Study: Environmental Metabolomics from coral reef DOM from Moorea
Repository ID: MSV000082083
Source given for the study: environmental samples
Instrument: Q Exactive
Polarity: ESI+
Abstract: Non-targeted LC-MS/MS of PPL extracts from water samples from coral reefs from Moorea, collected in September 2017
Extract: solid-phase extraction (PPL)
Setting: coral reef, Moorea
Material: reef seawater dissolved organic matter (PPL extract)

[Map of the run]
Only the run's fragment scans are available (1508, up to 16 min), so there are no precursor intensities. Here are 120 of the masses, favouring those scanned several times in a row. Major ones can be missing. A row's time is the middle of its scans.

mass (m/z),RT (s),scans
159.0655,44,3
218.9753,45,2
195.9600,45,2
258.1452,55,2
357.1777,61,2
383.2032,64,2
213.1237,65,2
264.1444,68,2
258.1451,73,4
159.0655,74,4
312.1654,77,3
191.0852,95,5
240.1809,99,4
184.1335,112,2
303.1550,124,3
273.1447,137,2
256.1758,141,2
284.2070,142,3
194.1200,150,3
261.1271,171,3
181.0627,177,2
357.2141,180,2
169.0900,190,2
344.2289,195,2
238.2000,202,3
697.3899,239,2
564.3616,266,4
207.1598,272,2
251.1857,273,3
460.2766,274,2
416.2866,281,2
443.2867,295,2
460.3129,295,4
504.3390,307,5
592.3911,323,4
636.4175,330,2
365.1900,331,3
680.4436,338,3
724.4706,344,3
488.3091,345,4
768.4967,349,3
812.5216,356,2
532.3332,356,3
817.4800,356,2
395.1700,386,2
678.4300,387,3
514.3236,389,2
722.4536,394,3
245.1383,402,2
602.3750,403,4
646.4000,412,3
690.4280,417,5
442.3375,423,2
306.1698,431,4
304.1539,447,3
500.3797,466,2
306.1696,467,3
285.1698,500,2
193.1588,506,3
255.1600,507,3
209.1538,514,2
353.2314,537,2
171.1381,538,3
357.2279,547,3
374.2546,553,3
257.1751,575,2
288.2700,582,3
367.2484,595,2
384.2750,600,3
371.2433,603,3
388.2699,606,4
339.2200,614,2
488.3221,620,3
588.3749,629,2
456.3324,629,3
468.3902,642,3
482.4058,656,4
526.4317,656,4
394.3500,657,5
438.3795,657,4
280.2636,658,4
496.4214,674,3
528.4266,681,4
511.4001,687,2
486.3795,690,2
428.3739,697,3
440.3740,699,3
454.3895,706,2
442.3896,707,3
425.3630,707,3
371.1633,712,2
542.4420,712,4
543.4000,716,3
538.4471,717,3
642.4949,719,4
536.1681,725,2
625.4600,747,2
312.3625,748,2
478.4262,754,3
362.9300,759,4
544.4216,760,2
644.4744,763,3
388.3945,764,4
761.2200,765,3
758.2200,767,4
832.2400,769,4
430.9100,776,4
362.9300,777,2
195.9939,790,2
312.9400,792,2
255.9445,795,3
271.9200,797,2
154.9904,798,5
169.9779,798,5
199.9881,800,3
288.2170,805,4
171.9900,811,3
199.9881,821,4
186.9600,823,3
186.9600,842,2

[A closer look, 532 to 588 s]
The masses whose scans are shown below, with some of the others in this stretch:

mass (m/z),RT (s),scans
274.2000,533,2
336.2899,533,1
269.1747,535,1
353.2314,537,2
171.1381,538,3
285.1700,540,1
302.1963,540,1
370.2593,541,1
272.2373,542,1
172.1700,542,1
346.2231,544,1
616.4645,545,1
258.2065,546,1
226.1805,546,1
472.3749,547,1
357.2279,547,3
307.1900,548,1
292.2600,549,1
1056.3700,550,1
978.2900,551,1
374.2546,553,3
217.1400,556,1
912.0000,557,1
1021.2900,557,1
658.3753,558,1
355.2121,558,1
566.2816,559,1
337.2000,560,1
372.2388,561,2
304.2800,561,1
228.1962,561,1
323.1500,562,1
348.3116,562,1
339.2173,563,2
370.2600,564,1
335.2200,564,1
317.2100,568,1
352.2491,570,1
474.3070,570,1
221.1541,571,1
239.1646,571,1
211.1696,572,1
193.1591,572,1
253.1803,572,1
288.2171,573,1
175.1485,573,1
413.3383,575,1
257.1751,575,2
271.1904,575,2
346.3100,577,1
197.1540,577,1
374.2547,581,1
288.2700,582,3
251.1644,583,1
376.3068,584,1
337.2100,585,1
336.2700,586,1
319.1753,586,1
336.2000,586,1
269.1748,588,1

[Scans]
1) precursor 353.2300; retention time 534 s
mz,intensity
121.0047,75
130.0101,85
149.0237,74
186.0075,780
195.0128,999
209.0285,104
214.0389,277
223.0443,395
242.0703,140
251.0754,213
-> Ion formula probably C18H34NaO5+. Another ion of the same compound would help confirm this. Some main peaks are unassigned, so the spectrum may be mixed.

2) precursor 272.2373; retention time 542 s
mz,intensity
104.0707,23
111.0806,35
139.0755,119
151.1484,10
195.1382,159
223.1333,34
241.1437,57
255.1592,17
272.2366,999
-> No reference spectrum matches. No formula scored well. Fragments with one fitting formula: 151.1484 C11H19+.

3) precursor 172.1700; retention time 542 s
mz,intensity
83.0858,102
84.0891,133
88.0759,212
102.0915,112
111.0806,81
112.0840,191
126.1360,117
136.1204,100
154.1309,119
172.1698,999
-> Ion C10H22NO+, likely [M+H]+ of C10H21NO; structure open.

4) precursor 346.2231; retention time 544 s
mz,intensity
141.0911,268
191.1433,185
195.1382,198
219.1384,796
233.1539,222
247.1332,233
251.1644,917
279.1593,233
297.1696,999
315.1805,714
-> Composition C17H32NO6+; not identified further.
Peaks: 141.0911 = C8H13O2+; 195.1382 = C12H19O2+; 219.1384 = C14H19O2+; 233.1539 = C15H21O2+; 247.1332 = C15H19O3+; 251.1644 = C15H23O3+; 279.1593 = C16H23O4+; 297.1696 = C16H25O5+; 315.1805 = C16H27O6+ loss of CH5N

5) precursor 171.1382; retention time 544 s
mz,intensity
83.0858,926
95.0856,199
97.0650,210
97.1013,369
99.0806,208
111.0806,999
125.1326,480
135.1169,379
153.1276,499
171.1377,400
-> Ion C10H19O2+, likely [M+H]+ of C10H18O2; structure open. Class: Lactones.
Peaks: 83.0858 = C6H11+ loss of C4H8O2; 95.0856 = C7H11+ loss of C3H8O2; 97.0650 = C6H9O+ loss of C4H10O; 97.1013 = C7H13+ loss of C3H6O2; 99.0806 = C6H11O+ loss of C4H8O; 111.0806 = C7H11O+ loss of C3H8O; 125.1326 = C9H17+ loss of CH2O2; 135.1169 = C10H15+ loss of 2 H2O; 153.1276 = C10H17O+ loss of H2O; 171.1377 = precursor

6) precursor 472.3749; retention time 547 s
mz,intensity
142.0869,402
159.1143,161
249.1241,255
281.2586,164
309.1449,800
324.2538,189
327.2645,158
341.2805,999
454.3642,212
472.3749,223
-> Ion C25H50N3O5+, likely [M+H]+ of C25H49N3O5; structure open. Class: Carboxylic acids and derivatives.
Peaks: 142.0869 = C7H12NO2+; 249.1241 = C13H17N2O3+; 281.2586 = C17H33N2O+; 324.2538 = C19H34NO3+; 327.2645 = C18H35N2O3+; 341.2805 = C19H37N2O3+; 454.3642 = C25H48N3O4+ loss of H2O; 472.3749 = precursor

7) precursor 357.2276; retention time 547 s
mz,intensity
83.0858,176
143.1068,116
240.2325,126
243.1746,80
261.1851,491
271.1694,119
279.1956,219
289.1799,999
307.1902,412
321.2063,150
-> Ion C19H33O6+, likely [M+H]+ of C19H32O6; structure open.
Peaks: 83.0858 = C6H11+; 143.1068 = C8H15O2+; 243.1746 = C17H23O+; 261.1851 = C17H25O2+; 271.1694 = C18H23O2+; 279.1956 = C17H27O3+ loss of C2H6O3; 289.1799 = C18H25O3+; 307.1902 = C18H27O4+; 321.2063 = C19H29O4+ loss of 2 H2O

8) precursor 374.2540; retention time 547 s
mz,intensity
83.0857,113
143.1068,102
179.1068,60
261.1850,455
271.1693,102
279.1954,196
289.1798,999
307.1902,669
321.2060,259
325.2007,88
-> Composition C19H36NO6+; not identified further.
Peaks: 83.0857 = C6H11+; 143.1068 = C8H15O2+; 179.1068 = C11H15O2+; 261.1850 = C17H25O2+; 271.1693 = C18H23O2+; 279.1954 = C17H27O3+; 289.1798 = C18H25O3+; 307.1902 = C18H27O4+; 321.2060 = C19H29O4+ loss of 2 H2O + NH3; 325.2007 = C18H29O5+

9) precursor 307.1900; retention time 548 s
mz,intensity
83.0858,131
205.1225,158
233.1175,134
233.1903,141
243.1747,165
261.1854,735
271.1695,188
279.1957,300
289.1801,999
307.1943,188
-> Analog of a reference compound (CC(C(=O)O)=C1CCC2(C)CCC(=O)C(C)C2C1=O); mass difference +42.0470, +C3H6. Ion C18H27O4+, neutral C18H26O4. Treat the relationship as a lead only.
Peaks: 205.1225 = C13H17O2+; 233.1903 = C16H25O+ loss of C2H2O3; 243.1747 = C17H23O+ loss of CH2O2 + H2O; 261.1854 = C17H25O2+ loss of CH2O2; 271.1695 = C18H23O2+ loss of 2 H2O; 279.1957 = C17H27O3+ loss of CO; 289.1801 = C18H25O3+ loss of H2O; 307.1943 = precursor

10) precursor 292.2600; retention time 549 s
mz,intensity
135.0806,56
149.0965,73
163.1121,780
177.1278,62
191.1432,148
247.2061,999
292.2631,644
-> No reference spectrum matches. No formula scored well.

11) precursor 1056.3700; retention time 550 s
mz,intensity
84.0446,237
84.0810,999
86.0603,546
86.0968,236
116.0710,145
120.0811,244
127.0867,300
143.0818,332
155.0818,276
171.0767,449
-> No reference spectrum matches. No formula scored well. Fragments with one fitting formula: 171.0767 C7H11N2O3+, 155.0818 C7H11N2O2+, 143.0818 C6H11N2O2+, 127.0867 C6H11N2O+, 120.0811 C8H10N+, 116.0710 C5H10NO2+, 86.0968 C5H12N+, 86.0603 C4H8NO+, 84.0810 C5H10N+, 84.0446 C4H6NO+.

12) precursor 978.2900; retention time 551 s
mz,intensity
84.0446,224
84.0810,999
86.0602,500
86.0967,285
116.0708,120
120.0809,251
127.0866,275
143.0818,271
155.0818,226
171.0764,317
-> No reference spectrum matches. No formula scored well. Fragments with one fitting formula: 171.0764 C7H11N2O3+, 155.0818 C7H11N2O2+, 143.0818 C6H11N2O2+, 127.0866 C6H11N2O+, 120.0809 C8H10N+, 116.0708 C5H10NO2+, 86.0967 C5H12N+, 86.0602 C4H8NO+, 84.0810 C5H10N+, 84.0446 C4H6NO+.

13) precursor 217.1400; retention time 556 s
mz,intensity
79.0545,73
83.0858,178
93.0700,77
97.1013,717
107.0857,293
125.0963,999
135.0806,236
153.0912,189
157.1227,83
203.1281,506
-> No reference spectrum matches. No formula scored well.

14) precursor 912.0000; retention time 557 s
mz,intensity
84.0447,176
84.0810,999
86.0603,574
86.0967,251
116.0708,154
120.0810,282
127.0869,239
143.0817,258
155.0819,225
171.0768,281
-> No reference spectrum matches. No formula scored well. Fragments with one fitting formula: 171.0768 C7H11N2O3+, 155.0819 C7H11N2O2+, 143.0817 C6H11N2O2+, 127.0869 C6H11N2O+, 120.0810 C8H10N+, 116.0708 C5H10NO2+, 86.0967 C5H12N+, 86.0603 C4H8NO+, 84.0810 C5H10N+, 84.0447 C4H6NO+.

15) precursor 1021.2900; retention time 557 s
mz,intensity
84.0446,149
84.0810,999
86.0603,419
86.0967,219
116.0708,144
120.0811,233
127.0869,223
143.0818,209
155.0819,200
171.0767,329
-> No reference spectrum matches. No formula scored well. Fragments with one fitting formula: 171.0767 C7H11N2O3+, 155.0819 C7H11N2O2+, 143.0818 C6H11N2O2+, 127.0869 C6H11N2O+, 120.0811 C8H10N+, 116.0708 C5H10NO2+, 86.0967 C5H12N+, 86.0603 C4H8NO+, 84.0810 C5H10N+, 84.0446 C4H6NO+.

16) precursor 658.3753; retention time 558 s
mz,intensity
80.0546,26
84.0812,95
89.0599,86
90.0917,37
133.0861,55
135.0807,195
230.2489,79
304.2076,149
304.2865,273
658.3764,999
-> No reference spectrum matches. No formula scored well. Fragments with one fitting formula: 135.0807 C9H11O+, 133.0861 C6H13O3+, 90.0917 C4H12NO+, 89.0599 C4H9O2+, 84.0812 C5H10N+.

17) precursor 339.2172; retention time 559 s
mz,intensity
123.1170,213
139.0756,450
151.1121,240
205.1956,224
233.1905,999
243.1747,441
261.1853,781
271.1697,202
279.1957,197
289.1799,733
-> Composition C19H31O5+; not identified further.
Peaks: 123.1170 = C9H15+; 139.0756 = C8H11O2+; 151.1121 = C10H15O+; 205.1956 = C15H25+; 233.1905 = C16H25O+; 243.1747 = C17H23O+; 261.1853 = C17H25O2+ loss of C2H6O3; 271.1697 = C18H23O2+; 279.1957 = C17H27O3+ loss of C2H4O2; 289.1799 = C18H25O3+

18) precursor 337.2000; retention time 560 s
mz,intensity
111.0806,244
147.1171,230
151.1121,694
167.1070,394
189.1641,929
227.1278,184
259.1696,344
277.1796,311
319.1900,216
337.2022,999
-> Ion formula probably C19H29O5+.
Peaks: 111.0806 = C7H11O+; 147.1171 = C11H15+; 151.1121 = C10H15O+; 167.1070 = C10H15O2+; 189.1641 = C14H21+; 227.1278 = C12H19O4+; 259.1696 = C17H23O2+ loss of C2H6O3; 277.1796 = C17H25O3+ loss of C2H4O2; 319.1900 = C19H27O4+ loss of H2O; 337.2022 = precursor

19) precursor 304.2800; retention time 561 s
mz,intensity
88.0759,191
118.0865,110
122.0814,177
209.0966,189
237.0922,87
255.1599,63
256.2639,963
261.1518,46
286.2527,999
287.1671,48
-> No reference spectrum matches. No formula scored well. Fragments with one fitting formula: 88.0759 C4H10NO+.

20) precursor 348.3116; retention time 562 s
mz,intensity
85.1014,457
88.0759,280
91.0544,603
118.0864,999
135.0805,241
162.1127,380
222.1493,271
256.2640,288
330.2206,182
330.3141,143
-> Ion C19H42NO4+, likely [M+H]+ of C19H41NO4; structure open.
Ranked candidates for C19H41NO4 [M+H]+: 0.13 1-[bis(2-hydroxyethyl)amino]-3-dodecoxypropan-2-ol, CCCCCCCCCCCCOCC(O)CN(CCO)CCO; 0.87 something else
Peaks: 85.1014 = C6H13+; 88.0759 = C4H10NO+; 91.0544 = C7H7+; 118.0864 = C5H12NO2+; 135.0805 = C9H11O+; 162.1127 = C7H16NO3+; 256.2640 = C16H34NO+ loss of C3H8O3

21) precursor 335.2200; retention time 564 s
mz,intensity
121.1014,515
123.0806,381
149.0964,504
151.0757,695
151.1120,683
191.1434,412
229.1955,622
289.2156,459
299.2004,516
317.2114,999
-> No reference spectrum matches. No formula scored well. Neutral losses: CH2O2 to 289.2156. Fragments with one fitting formula: 151.1120 C10H15O+, 149.0964 C10H13O+, 123.0806 C8H11O+, 121.1014 C9H13+.

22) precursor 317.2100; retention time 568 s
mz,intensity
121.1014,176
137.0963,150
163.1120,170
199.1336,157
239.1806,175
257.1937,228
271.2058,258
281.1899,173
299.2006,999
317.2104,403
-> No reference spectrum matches. No formula scored well. Neutral losses: 2 H2O to 281.1899. Fragments with one fitting formula: 163.1120 C11H15O+, 137.0963 C9H13O+, 121.1014 C9H13+.

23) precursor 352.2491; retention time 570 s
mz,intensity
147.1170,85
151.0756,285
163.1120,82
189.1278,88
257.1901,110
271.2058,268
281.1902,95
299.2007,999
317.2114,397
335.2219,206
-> Ion C20H34NO4+, likely [M+NH4]+ of C20H30O4; structure open.
Peaks: 147.1170 = C11H15+; 151.0756 = C9H11O2+; 163.1120 = C11H15O+; 189.1278 = C13H17O+; 257.1901 = C18H25O+; 271.2058 = C19H27O+; 281.1902 = C20H25O+; 299.2007 = C20H27O2+ loss of 2 H2O + NH3; 317.2114 = C20H29O3+ loss of H2O + NH3; 335.2219 = C20H31O4+ loss of NH3

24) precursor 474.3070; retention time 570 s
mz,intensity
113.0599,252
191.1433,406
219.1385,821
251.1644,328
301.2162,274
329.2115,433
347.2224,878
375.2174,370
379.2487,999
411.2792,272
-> Ion C24H44NO8+, likely [M+NH4]+ of C24H40O8; structure open.
Peaks: 113.0599 = C6H9O2+; 191.1433 = C13H19O+; 219.1385 = C14H19O2+; 251.1644 = C15H23O3+; 329.2115 = C21H29O3+; 347.2224 = C21H31O4+; 375.2174 = C22H31O5+; 379.2487 = C22H35O5+

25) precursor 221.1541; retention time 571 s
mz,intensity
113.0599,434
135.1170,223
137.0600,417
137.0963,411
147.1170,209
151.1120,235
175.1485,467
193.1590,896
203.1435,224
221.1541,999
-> Composition C14H21O2+; not identified further.
Peaks: 113.0599 = C6H9O2+; 135.1170 = C10H15+ loss of C4H6O2; 137.0600 = C8H9O2+ loss of C6H12; 137.0963 = C9H13O+ loss of C5H8O; 147.1170 = C11H15+ loss of C3H6O2; 151.1120 = C10H15O+ loss of C4H6O; 175.1485 = C13H19+ loss of CH2O2; 193.1590 = C13H21O+ loss of CO; 203.1435 = C14H19O+ loss of H2O; 221.1541 = precursor

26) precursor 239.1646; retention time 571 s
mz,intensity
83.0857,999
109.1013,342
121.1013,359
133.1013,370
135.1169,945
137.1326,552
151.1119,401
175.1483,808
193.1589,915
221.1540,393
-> Ion C14H23O3+, likely [M+H]+ of C14H22O3; structure open.
Peaks: 83.0857 = C6H11+; 109.1013 = C8H13+; 121.1013 = C9H13+; 133.1013 = C10H13+; 135.1169 = C10H15+; 137.1326 = C10H17+; 151.1119 = C10H15O+ loss of C4H8O2; 175.1483 = C13H19+ loss of CH2O2 + H2O; 193.1589 = C13H21O+ loss of CH2O2; 221.1540 = C14H21O2+ loss of H2O

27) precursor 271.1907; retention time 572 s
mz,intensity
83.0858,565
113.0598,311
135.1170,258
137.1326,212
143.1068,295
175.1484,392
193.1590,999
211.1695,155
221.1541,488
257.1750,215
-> Composition C15H27O4+; not identified further.
Peaks: 83.0858 = C6H11+; 113.0598 = C6H9O2+; 135.1170 = C10H15+; 137.1326 = C10H17+; 143.1068 = C8H15O2+; 175.1484 = C13H19+; 193.1590 = C13H21O+ loss of C2H6O3; 211.1695 = C13H23O2+ loss of C2H4O2; 221.1541 = C14H21O2+; 257.1750 = C14H25O4+ loss of CH2

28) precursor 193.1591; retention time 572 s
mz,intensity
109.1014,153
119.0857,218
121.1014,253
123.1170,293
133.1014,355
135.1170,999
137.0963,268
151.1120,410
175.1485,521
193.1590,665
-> Composition C13H21O+; not identified further.
Peaks: 109.1014 = C8H13+ loss of C5H8O; 119.0857 = C9H11+ loss of C4H10O; 121.1014 = C9H13+ loss of C4H8O; 123.1170 = C9H15+ loss of C4H6O; 133.1014 = C10H13+ loss of C3H8O; 135.1170 = C10H15+ loss of C3H6O; 137.0963 = C9H13O+ loss of C4H8; 151.1120 = C10H15O+ loss of C3H6; 175.1485 = C13H19+ loss of H2O; 193.1590 = precursor

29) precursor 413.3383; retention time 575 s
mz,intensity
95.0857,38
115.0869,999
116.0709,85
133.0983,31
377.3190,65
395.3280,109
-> Ion C23H45N2O4+, likely [M+H]+ of C23H44N2O4; structure open. Class: Carboxylic acids and derivatives.
Peaks: 115.0869 = C5H11N2O+; 116.0709 = C5H10NO2+; 395.3280 = C23H43N2O3+ loss of H2O

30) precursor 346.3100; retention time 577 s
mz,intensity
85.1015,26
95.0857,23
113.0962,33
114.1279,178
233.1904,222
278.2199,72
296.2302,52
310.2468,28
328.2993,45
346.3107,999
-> Ion formula probably C23H40NO+. A better scan would help confirm this.
Peaks: 85.1015 = C6H13+; 95.0857 = C7H11+; 113.0962 = C7H13O+; 114.1279 = C7H16N+; 233.1904 = C16H25O+; 328.2993 = C23H38N+ loss of H2O; 346.3107 = precursor

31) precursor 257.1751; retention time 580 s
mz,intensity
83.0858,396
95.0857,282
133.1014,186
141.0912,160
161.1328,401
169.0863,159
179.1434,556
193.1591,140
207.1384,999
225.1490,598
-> Composition C14H25O4+; not identified further.
Peaks: 83.0858 = C6H11+; 95.0857 = C7H11+; 133.1014 = C10H13+; 141.0912 = C8H13O2+; 161.1328 = C12H17+; 169.0863 = C9H13O3+ loss of C5H12O; 179.1434 = C12H19O+ loss of C2H6O3; 193.1591 = C13H21O+ loss of CH2O2 + H2O; 207.1384 = C13H19O2+; 225.1490 = C13H21O3+ loss of CH4O

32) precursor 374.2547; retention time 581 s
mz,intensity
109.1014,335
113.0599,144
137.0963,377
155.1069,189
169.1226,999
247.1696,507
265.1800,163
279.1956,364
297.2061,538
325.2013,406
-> Ion C19H36NO6+, likely [M+NH4]+ of C19H32O6; structure open.
Peaks: 109.1014 = C8H13+; 113.0599 = C6H9O2+; 137.0963 = C9H13O+; 155.1069 = C9H15O2+; 169.1226 = C10H17O2+; 247.1696 = C16H23O2+; 265.1800 = C16H25O3+; 279.1956 = C17H27O3+; 297.2061 = C17H29O4+ loss of C2H7NO2; 325.2013 = C18H29O5+

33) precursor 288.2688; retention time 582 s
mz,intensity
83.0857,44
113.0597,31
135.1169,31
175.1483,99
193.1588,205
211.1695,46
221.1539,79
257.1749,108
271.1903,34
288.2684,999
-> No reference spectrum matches. No formula scored well. Fragments with one fitting formula: 135.1169 C10H15+, 83.0857 C6H11+.

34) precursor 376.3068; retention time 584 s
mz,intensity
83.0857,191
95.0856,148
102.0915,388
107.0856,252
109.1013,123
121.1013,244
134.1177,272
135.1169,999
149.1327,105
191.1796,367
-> Ion formula probably C20H42NO5+.
Peaks: 83.0857 = C6H11+; 95.0856 = C7H11+; 107.0856 = C8H11+; 109.1013 = C8H13+; 121.1013 = C9H13+; 135.1169 = C10H15+; 149.1327 = C11H17+; 191.1796 = C14H23+

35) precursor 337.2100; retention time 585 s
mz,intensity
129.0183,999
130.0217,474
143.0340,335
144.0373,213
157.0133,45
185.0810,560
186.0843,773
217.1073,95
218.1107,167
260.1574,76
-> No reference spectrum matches. No formula scored well. Fragments with one fitting formula: 143.0340 C6H7O4+, 129.0183 C5H5O4+.

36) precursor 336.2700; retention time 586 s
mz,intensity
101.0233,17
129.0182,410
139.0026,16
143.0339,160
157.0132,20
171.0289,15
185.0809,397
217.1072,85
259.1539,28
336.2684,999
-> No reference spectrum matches. No formula scored well. Fragments with one fitting formula: 129.0182 C5H5O4+.

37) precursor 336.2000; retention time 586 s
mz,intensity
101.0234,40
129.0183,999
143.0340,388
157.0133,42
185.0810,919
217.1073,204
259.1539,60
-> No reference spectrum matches. No formula scored well. Fragments with one fitting formula: 129.0183 C5H5O4+.

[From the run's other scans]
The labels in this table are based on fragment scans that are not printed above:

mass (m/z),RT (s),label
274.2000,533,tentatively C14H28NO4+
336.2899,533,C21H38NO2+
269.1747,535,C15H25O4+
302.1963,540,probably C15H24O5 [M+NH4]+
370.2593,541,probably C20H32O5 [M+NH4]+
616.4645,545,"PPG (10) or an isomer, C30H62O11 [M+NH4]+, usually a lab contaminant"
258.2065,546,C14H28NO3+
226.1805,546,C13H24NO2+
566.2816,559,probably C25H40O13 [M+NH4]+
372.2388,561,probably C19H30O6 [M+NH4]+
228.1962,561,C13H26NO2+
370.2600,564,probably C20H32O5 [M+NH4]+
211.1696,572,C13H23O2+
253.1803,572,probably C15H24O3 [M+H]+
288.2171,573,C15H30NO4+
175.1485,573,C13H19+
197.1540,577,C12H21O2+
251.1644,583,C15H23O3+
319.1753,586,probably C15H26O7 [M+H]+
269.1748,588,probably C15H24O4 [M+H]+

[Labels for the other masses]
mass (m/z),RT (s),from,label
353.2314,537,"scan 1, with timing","tentatively C18H34NaO5+ (the spectrum may be mixed), though it may just be [M+H]+ of the molecule that gives 370.2593 (C20H32O5)"
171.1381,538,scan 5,probably C10H18O2 [M+H]+
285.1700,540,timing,probably [M+H]+ of the molecule that gives 302.1963 (C15H24O5)
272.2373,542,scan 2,not assigned
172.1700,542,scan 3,probably C10H21NO [M+H]+
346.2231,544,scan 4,C17H32NO6+
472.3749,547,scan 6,probably C25H49N3O5 [M+H]+
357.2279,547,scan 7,probably C19H32O6 [M+H]+
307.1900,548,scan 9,C18H27O4+
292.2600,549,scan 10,not assigned
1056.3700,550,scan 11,not assigned
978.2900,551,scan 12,not assigned
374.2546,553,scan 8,C19H36NO6+
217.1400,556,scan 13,not assigned
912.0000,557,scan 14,not assigned
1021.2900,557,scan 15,not assigned
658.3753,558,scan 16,not assigned
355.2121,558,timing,probably [M+H]+ of the molecule that gives 372.2388 (C19H30O6)
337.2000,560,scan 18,tentatively C19H29O5+
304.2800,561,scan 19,not assigned
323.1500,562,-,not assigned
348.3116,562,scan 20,probably C19H41NO4 [M+H]+
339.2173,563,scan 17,C19H31O5+
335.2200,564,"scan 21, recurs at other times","not assigned (perhaps background, or a peak's tail)"
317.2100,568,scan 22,not assigned
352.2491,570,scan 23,probably C20H30O4 [M+NH4]+
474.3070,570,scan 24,probably C24H40O8 [M+NH4]+
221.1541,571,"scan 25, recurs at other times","C14H21O2+ (perhaps background, or a peak's tail)"
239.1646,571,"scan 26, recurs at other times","probably C14H22O3 [M+H]+ (perhaps background, or a peak's tail)"
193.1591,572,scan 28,C13H21O+
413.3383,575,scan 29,probably C23H44N2O4 [M+H]+
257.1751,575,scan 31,C14H25O4+
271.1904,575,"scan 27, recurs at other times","C15H27O4+ (perhaps background, or a peak's tail)"
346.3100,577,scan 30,tentatively C23H40NO+
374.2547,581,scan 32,probably C19H32O6 [M+NH4]+
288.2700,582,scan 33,not assigned
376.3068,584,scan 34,tentatively C20H42NO5+
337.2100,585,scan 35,not assigned
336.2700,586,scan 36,not assigned
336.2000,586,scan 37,not assigned

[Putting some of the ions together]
- At 540 s, 2 masses probably come from one molecule, C15H24O5: 302.1963 [M+NH4]+ and 285.1700 [M+H]+.
- At 561 s, 2 masses probably come from one molecule, C19H30O6: 372.2388 [M+NH4]+ and 355.2121 [M+H]+.